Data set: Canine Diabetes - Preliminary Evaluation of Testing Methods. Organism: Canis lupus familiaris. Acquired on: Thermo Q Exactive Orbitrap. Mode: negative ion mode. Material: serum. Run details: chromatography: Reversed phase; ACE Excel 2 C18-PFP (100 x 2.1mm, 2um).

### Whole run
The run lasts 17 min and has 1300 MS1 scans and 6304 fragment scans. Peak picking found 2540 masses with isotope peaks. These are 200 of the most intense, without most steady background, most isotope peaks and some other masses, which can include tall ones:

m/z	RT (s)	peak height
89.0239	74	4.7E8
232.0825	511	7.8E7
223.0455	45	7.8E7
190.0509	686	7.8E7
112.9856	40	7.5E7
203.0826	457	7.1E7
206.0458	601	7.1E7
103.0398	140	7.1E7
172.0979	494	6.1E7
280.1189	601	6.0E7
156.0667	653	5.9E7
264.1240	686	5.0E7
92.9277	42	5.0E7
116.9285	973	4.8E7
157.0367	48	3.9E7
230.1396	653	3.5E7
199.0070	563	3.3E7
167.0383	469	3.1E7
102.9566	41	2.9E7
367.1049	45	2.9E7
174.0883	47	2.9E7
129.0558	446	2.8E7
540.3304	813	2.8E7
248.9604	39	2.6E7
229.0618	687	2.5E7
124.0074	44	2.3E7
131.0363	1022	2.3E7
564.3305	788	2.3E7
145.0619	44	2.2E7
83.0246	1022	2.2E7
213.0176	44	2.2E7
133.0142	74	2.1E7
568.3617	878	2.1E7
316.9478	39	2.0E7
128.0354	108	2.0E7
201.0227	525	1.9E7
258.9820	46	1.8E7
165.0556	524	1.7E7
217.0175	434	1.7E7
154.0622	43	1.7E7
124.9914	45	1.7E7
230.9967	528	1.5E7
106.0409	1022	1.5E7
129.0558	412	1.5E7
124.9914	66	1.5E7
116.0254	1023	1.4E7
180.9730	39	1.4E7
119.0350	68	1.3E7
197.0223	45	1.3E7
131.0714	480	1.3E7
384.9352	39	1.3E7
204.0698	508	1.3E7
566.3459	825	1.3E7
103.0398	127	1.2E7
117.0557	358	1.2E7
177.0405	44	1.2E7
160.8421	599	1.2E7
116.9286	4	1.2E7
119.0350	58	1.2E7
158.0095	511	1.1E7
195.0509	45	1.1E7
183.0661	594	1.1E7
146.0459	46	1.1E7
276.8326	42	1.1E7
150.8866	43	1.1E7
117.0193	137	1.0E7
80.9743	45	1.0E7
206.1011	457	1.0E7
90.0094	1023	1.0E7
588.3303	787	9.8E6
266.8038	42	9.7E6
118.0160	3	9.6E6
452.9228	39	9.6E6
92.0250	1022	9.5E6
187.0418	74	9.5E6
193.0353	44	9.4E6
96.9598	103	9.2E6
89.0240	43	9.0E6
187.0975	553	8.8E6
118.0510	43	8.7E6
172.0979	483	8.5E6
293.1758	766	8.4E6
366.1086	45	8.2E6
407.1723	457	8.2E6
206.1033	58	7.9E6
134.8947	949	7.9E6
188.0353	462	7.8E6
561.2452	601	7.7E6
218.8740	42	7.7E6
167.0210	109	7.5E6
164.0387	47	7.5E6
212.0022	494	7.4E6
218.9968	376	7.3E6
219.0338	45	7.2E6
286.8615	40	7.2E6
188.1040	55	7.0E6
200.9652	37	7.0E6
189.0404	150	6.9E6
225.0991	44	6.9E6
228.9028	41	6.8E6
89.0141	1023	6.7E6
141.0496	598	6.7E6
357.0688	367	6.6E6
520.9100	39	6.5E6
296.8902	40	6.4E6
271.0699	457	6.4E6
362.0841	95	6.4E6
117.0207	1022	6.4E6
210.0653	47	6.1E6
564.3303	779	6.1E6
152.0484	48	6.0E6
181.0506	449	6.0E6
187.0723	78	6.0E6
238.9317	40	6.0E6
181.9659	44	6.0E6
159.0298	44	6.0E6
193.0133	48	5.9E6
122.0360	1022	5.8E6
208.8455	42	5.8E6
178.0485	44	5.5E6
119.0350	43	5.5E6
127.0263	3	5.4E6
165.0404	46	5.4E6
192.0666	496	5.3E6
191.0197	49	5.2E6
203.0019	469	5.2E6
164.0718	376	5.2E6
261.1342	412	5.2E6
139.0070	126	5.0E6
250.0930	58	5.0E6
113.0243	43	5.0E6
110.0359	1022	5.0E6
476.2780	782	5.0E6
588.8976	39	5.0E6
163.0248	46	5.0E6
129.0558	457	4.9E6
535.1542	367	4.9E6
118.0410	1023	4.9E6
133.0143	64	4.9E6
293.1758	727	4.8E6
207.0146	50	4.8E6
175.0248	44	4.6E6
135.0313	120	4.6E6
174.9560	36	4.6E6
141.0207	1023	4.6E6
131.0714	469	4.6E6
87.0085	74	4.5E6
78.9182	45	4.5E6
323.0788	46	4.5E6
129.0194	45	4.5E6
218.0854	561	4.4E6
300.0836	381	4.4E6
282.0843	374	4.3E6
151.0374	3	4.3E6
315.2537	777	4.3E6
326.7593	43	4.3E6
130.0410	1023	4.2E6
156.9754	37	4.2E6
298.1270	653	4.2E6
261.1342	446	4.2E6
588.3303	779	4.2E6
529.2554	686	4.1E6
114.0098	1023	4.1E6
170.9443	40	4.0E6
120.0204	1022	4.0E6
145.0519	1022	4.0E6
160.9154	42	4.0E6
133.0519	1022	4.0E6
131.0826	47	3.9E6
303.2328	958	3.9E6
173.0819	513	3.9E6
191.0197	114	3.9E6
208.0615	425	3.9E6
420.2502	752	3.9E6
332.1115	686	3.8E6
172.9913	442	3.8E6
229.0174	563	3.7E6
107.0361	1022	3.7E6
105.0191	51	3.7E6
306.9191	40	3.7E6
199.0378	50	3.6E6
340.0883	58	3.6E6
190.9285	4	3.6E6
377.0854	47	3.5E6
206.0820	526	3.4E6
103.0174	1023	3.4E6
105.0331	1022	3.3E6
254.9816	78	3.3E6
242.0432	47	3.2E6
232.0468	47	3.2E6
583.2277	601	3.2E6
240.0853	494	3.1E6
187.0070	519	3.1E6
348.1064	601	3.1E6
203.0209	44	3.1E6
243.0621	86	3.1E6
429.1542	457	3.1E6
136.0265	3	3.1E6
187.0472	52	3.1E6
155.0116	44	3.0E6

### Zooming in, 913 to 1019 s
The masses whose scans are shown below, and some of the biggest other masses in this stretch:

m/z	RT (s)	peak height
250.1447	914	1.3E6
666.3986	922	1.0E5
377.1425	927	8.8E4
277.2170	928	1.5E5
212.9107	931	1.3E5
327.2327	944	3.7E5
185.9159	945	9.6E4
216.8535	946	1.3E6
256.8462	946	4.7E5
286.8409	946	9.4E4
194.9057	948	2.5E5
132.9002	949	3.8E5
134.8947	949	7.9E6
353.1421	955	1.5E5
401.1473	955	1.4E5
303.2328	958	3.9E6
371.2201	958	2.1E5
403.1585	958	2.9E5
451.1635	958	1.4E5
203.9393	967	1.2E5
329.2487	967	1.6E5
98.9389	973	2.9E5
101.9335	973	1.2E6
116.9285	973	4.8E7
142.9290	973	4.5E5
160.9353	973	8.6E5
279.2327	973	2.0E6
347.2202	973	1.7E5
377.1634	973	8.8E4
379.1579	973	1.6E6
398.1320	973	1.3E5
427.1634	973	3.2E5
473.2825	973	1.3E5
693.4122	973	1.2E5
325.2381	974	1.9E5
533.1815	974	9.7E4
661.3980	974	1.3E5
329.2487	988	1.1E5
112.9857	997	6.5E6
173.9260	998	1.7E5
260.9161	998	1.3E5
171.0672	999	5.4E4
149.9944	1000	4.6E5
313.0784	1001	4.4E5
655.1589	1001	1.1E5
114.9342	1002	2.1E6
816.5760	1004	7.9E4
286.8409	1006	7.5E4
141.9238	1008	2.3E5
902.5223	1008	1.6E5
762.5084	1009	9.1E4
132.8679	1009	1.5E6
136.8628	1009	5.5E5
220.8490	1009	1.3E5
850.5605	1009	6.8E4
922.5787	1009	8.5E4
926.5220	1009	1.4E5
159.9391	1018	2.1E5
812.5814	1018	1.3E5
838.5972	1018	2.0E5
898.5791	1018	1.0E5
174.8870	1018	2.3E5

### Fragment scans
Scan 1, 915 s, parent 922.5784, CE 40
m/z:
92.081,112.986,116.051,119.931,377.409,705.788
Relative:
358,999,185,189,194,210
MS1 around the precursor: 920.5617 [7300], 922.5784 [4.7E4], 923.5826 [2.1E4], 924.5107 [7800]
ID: Tentative composition C48H86NNaO12P-. Another ion of the same compound would help confirm this.
Assigned peaks:
  112.986 C2H2NaO4-
  116.051 C8H6N-

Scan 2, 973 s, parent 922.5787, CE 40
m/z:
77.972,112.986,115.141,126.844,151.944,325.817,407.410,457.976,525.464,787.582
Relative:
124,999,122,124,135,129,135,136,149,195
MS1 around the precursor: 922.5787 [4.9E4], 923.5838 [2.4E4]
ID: Tentative composition C48H86NNaO12P-. Another ion of the same compound would help confirm this.
Assigned peaks:
  112.986 C2H2NaO4-
  525.464 C34H62NaO2-

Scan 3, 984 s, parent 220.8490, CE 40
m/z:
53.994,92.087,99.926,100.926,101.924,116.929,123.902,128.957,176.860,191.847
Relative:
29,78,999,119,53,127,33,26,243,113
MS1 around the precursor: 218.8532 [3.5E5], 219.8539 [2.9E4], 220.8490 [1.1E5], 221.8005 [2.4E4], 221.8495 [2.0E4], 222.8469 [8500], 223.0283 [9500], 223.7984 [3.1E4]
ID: Likely inorganic or metal-containing ion.

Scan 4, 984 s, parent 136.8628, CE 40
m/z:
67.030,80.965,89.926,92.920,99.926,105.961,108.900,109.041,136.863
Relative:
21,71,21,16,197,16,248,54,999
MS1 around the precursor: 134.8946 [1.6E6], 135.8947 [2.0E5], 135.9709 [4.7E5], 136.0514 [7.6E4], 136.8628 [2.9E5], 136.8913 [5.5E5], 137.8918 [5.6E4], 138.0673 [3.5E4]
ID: Likely inorganic or metal-containing ion. The spectrum may be mixed.

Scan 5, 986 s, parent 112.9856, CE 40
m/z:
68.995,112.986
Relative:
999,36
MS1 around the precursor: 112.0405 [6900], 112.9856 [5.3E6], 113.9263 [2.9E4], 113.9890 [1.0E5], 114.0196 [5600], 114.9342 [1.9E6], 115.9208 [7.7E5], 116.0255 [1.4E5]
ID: Likely Trifluoroacetic acid, O=C(O)C(F)(F)F (C2HF3O2, [M-H]-). Likely class: Carboxylic acids and derivatives. A better scan would help confirm this.
Chance of each structure for C2HF3O2 [M-H]-:
  0.77 Trifluoroacetic acid, O=C(O)C(F)(F)F
  0.23 not listed
Assigned peaks:
  68.995 CF3- loss of CO2
  112.986 precursor

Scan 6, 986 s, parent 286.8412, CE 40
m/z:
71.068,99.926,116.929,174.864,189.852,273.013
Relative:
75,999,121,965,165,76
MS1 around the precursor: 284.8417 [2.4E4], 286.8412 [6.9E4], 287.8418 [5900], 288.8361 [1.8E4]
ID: Likely inorganic or metal-containing ion.

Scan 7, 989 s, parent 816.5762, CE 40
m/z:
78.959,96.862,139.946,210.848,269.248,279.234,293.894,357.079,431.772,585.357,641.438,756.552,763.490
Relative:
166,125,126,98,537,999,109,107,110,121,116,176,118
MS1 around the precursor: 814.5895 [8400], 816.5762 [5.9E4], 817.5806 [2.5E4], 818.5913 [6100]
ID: [M+HCOO]- of PC 17:0_18:2, C43H82NO8P (rule-based lipid annotation). Double-bond positions are not determined.
Assigned peaks:
  78.959 O3P-
  269.248 C17H33O2-
  585.357 C31H54O8P-

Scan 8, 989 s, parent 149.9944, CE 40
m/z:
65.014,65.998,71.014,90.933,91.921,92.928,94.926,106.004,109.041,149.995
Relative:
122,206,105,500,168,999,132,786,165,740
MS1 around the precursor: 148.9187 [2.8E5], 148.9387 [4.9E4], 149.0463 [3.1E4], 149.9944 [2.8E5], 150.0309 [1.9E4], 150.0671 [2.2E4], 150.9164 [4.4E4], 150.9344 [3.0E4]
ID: Likely inorganic or metal-containing ion.

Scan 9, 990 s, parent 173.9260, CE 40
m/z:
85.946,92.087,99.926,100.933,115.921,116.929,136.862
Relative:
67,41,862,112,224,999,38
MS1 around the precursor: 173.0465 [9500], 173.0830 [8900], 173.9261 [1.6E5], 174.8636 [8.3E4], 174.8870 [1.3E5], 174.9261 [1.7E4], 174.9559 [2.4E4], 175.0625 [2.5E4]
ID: Likely inorganic or metal-containing ion.

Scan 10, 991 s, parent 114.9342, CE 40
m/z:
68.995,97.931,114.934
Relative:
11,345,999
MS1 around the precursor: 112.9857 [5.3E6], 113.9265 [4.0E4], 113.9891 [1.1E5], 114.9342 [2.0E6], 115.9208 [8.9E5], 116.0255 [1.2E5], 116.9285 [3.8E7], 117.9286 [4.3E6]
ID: Likely inorganic or metal-containing ion. A better scan would help confirm this.

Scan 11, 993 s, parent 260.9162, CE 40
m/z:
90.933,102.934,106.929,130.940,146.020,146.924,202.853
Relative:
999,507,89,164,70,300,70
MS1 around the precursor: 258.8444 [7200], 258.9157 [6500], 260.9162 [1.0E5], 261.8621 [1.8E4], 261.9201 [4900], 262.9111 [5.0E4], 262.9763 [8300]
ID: Likely inorganic or metal-containing ion.

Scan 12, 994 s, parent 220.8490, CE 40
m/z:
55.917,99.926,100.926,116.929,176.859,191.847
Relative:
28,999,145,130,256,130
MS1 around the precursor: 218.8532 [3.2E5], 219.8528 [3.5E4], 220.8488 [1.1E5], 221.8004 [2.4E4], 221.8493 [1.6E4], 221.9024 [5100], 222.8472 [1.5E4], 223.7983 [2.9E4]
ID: Likely inorganic or metal-containing ion.

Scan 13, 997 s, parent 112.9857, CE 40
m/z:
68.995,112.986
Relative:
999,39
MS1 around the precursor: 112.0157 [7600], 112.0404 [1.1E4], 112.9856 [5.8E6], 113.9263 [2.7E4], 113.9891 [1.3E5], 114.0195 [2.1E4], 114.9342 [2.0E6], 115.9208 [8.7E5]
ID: Likely Trifluoroacetic acid, O=C(O)C(F)(F)F (C2HF3O2, [M-H]-). Likely class: Carboxylic acids and derivatives. A better scan would help confirm this.
Chance of each structure for C2HF3O2 [M-H]-:
  0.77 Trifluoroacetic acid, O=C(O)C(F)(F)F
  0.23 not listed
Assigned peaks:
  68.995 CF3- loss of CO2
  112.986 precursor

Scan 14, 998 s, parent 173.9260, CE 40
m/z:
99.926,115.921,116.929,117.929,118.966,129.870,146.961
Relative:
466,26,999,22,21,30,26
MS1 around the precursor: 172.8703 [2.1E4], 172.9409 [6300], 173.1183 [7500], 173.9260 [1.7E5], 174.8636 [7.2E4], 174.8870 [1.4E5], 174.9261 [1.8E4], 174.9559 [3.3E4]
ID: Likely inorganic or metal-containing ion.

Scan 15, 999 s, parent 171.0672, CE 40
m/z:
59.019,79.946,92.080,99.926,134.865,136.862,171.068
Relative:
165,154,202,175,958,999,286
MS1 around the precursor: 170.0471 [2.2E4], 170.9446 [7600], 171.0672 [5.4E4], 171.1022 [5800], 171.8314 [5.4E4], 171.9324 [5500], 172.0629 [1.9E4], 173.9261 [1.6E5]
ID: Likely inorganic or metal-containing ion. The spectrum may be mixed.

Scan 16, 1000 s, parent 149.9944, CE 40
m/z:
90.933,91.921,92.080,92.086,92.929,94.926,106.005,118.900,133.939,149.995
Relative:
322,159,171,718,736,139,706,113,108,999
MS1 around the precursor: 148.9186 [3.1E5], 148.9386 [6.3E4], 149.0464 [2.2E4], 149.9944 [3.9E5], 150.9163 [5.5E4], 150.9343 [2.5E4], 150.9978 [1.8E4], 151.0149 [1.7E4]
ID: Likely inorganic or metal-containing ion. A better scan would help confirm this.

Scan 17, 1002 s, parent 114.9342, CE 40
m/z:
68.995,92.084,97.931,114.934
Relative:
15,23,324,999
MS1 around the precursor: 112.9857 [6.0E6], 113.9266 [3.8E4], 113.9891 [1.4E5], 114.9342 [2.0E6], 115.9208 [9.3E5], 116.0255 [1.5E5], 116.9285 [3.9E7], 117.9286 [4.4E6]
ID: Likely inorganic or metal-containing ion.

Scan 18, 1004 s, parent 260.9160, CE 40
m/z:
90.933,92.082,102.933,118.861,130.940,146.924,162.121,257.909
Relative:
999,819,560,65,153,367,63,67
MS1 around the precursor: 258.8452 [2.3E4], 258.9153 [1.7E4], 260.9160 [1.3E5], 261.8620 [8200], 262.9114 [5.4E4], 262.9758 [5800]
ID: Likely inorganic or metal-containing ion.

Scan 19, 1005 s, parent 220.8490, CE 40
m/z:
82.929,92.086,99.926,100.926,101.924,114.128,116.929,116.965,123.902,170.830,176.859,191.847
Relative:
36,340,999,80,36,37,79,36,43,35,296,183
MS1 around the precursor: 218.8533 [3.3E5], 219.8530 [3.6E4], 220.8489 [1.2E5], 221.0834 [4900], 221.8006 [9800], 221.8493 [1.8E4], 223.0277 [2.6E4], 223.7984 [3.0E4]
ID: Likely inorganic or metal-containing ion.

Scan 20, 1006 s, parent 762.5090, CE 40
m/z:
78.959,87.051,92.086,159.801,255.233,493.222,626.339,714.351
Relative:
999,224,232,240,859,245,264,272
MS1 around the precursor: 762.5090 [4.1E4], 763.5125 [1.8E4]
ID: Tentative composition C43H73NO8P-. A better scan would help confirm this.
Assigned peaks:
  78.959 O3P-
  255.233 C16H31O2-
  493.222 C25H36NO7P-•

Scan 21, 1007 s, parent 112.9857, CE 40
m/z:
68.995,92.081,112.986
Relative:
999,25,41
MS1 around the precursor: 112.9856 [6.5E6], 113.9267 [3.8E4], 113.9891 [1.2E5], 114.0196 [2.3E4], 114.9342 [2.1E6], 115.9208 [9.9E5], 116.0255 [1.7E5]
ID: Likely formula C2HF3O2 ([M-H]-, ion C2F3O2-). A better scan would help confirm this.
Chance of each structure for C2HF3O2 [M-H]-:
  0.24 Trifluoroacetic acid, O=C(O)C(F)(F)F
  0.05 2,2-difluoro-2-hydroxyacetyl fluoride, O=C(F)C(O)(F)F
  0.71 not listed
Assigned peaks:
  68.995 CF3- loss of CO2
  112.986 precursor

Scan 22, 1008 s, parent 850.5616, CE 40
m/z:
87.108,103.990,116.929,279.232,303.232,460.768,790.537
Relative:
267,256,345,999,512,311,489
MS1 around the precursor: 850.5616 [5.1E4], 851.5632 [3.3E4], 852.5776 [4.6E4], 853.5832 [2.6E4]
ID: PC 18:2_20:4, C46H80NO8P, [M+HCOO]-; phosphatidylcholine by its class-specific fragments.
Assigned peaks:
  279.232 C18H31O2-

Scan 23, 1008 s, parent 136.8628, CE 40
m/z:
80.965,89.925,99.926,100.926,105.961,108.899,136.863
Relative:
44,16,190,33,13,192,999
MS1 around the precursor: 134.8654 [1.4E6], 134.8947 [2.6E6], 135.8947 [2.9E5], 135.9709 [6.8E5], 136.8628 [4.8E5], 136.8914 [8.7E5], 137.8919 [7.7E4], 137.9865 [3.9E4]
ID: Likely inorganic or metal-containing ion. The spectrum may be mixed.

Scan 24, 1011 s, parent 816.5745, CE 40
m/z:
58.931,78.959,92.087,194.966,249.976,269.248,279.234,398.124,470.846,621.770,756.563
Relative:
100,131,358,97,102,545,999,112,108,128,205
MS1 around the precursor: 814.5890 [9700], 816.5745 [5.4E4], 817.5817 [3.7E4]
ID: Tentative composition C44H83NO10P-.
Assigned peaks:
  78.959 O3P-
  249.976 C6H5NO8P-
  269.248 C17H33O2-
  279.234 C18H31O2-

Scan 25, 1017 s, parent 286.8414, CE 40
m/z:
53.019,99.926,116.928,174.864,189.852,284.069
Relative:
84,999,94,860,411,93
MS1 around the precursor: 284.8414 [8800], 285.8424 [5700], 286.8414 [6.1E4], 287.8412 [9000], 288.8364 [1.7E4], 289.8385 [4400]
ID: Likely inorganic or metal-containing ion.

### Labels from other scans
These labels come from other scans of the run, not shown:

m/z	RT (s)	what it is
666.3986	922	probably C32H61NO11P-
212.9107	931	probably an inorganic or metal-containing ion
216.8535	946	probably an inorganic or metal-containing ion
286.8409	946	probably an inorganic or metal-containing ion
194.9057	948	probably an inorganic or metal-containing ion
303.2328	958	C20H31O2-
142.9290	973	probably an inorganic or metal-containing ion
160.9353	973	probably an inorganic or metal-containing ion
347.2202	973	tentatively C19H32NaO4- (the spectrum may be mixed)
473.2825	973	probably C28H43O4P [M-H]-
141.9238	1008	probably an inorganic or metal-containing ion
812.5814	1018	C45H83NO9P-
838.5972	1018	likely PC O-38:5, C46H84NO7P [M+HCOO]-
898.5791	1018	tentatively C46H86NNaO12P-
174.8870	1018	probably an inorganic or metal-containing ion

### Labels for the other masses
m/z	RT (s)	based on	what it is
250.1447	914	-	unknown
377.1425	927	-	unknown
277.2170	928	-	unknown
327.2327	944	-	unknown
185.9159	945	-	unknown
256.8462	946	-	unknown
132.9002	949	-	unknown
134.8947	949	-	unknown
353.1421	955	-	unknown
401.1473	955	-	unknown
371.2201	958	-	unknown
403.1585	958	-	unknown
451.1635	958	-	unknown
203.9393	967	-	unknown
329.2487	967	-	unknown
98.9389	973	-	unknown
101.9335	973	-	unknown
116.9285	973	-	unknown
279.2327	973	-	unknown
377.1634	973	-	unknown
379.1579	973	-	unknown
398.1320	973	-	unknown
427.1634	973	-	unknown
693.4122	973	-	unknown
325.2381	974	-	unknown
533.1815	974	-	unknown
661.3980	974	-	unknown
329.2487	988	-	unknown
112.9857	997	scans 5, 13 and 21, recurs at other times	likely Trifluoroacetic acid, C2HF3O2 [M-H]-, usually a lab contaminant (perhaps background, or a peak's tail)
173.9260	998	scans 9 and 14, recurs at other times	probably an inorganic or metal-containing ion (perhaps background, or a peak's tail)
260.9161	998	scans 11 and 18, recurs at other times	probably an inorganic or metal-containing ion (perhaps background, or a peak's tail)
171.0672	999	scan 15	probably an inorganic or metal-containing ion
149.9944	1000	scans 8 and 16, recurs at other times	probably an inorganic or metal-containing ion (perhaps background, or a peak's tail)
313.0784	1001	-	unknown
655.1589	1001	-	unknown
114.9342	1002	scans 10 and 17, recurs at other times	probably an inorganic or metal-containing ion (perhaps background, or a peak's tail)
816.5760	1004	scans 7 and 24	PC 17:0_18:2, C43H82NO8P [M+HCOO]-
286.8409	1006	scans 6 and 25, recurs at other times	probably an inorganic or metal-containing ion (perhaps background, or a peak's tail)
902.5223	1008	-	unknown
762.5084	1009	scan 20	tentatively C43H73NO8P-
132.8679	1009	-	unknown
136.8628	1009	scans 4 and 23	probably an inorganic or metal-containing ion
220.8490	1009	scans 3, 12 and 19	probably an inorganic or metal-containing ion
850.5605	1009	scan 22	PC 18:2_20:4, C46H80NO8P [M+HCOO]-
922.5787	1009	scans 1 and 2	tentatively C48H86NNaO12P-
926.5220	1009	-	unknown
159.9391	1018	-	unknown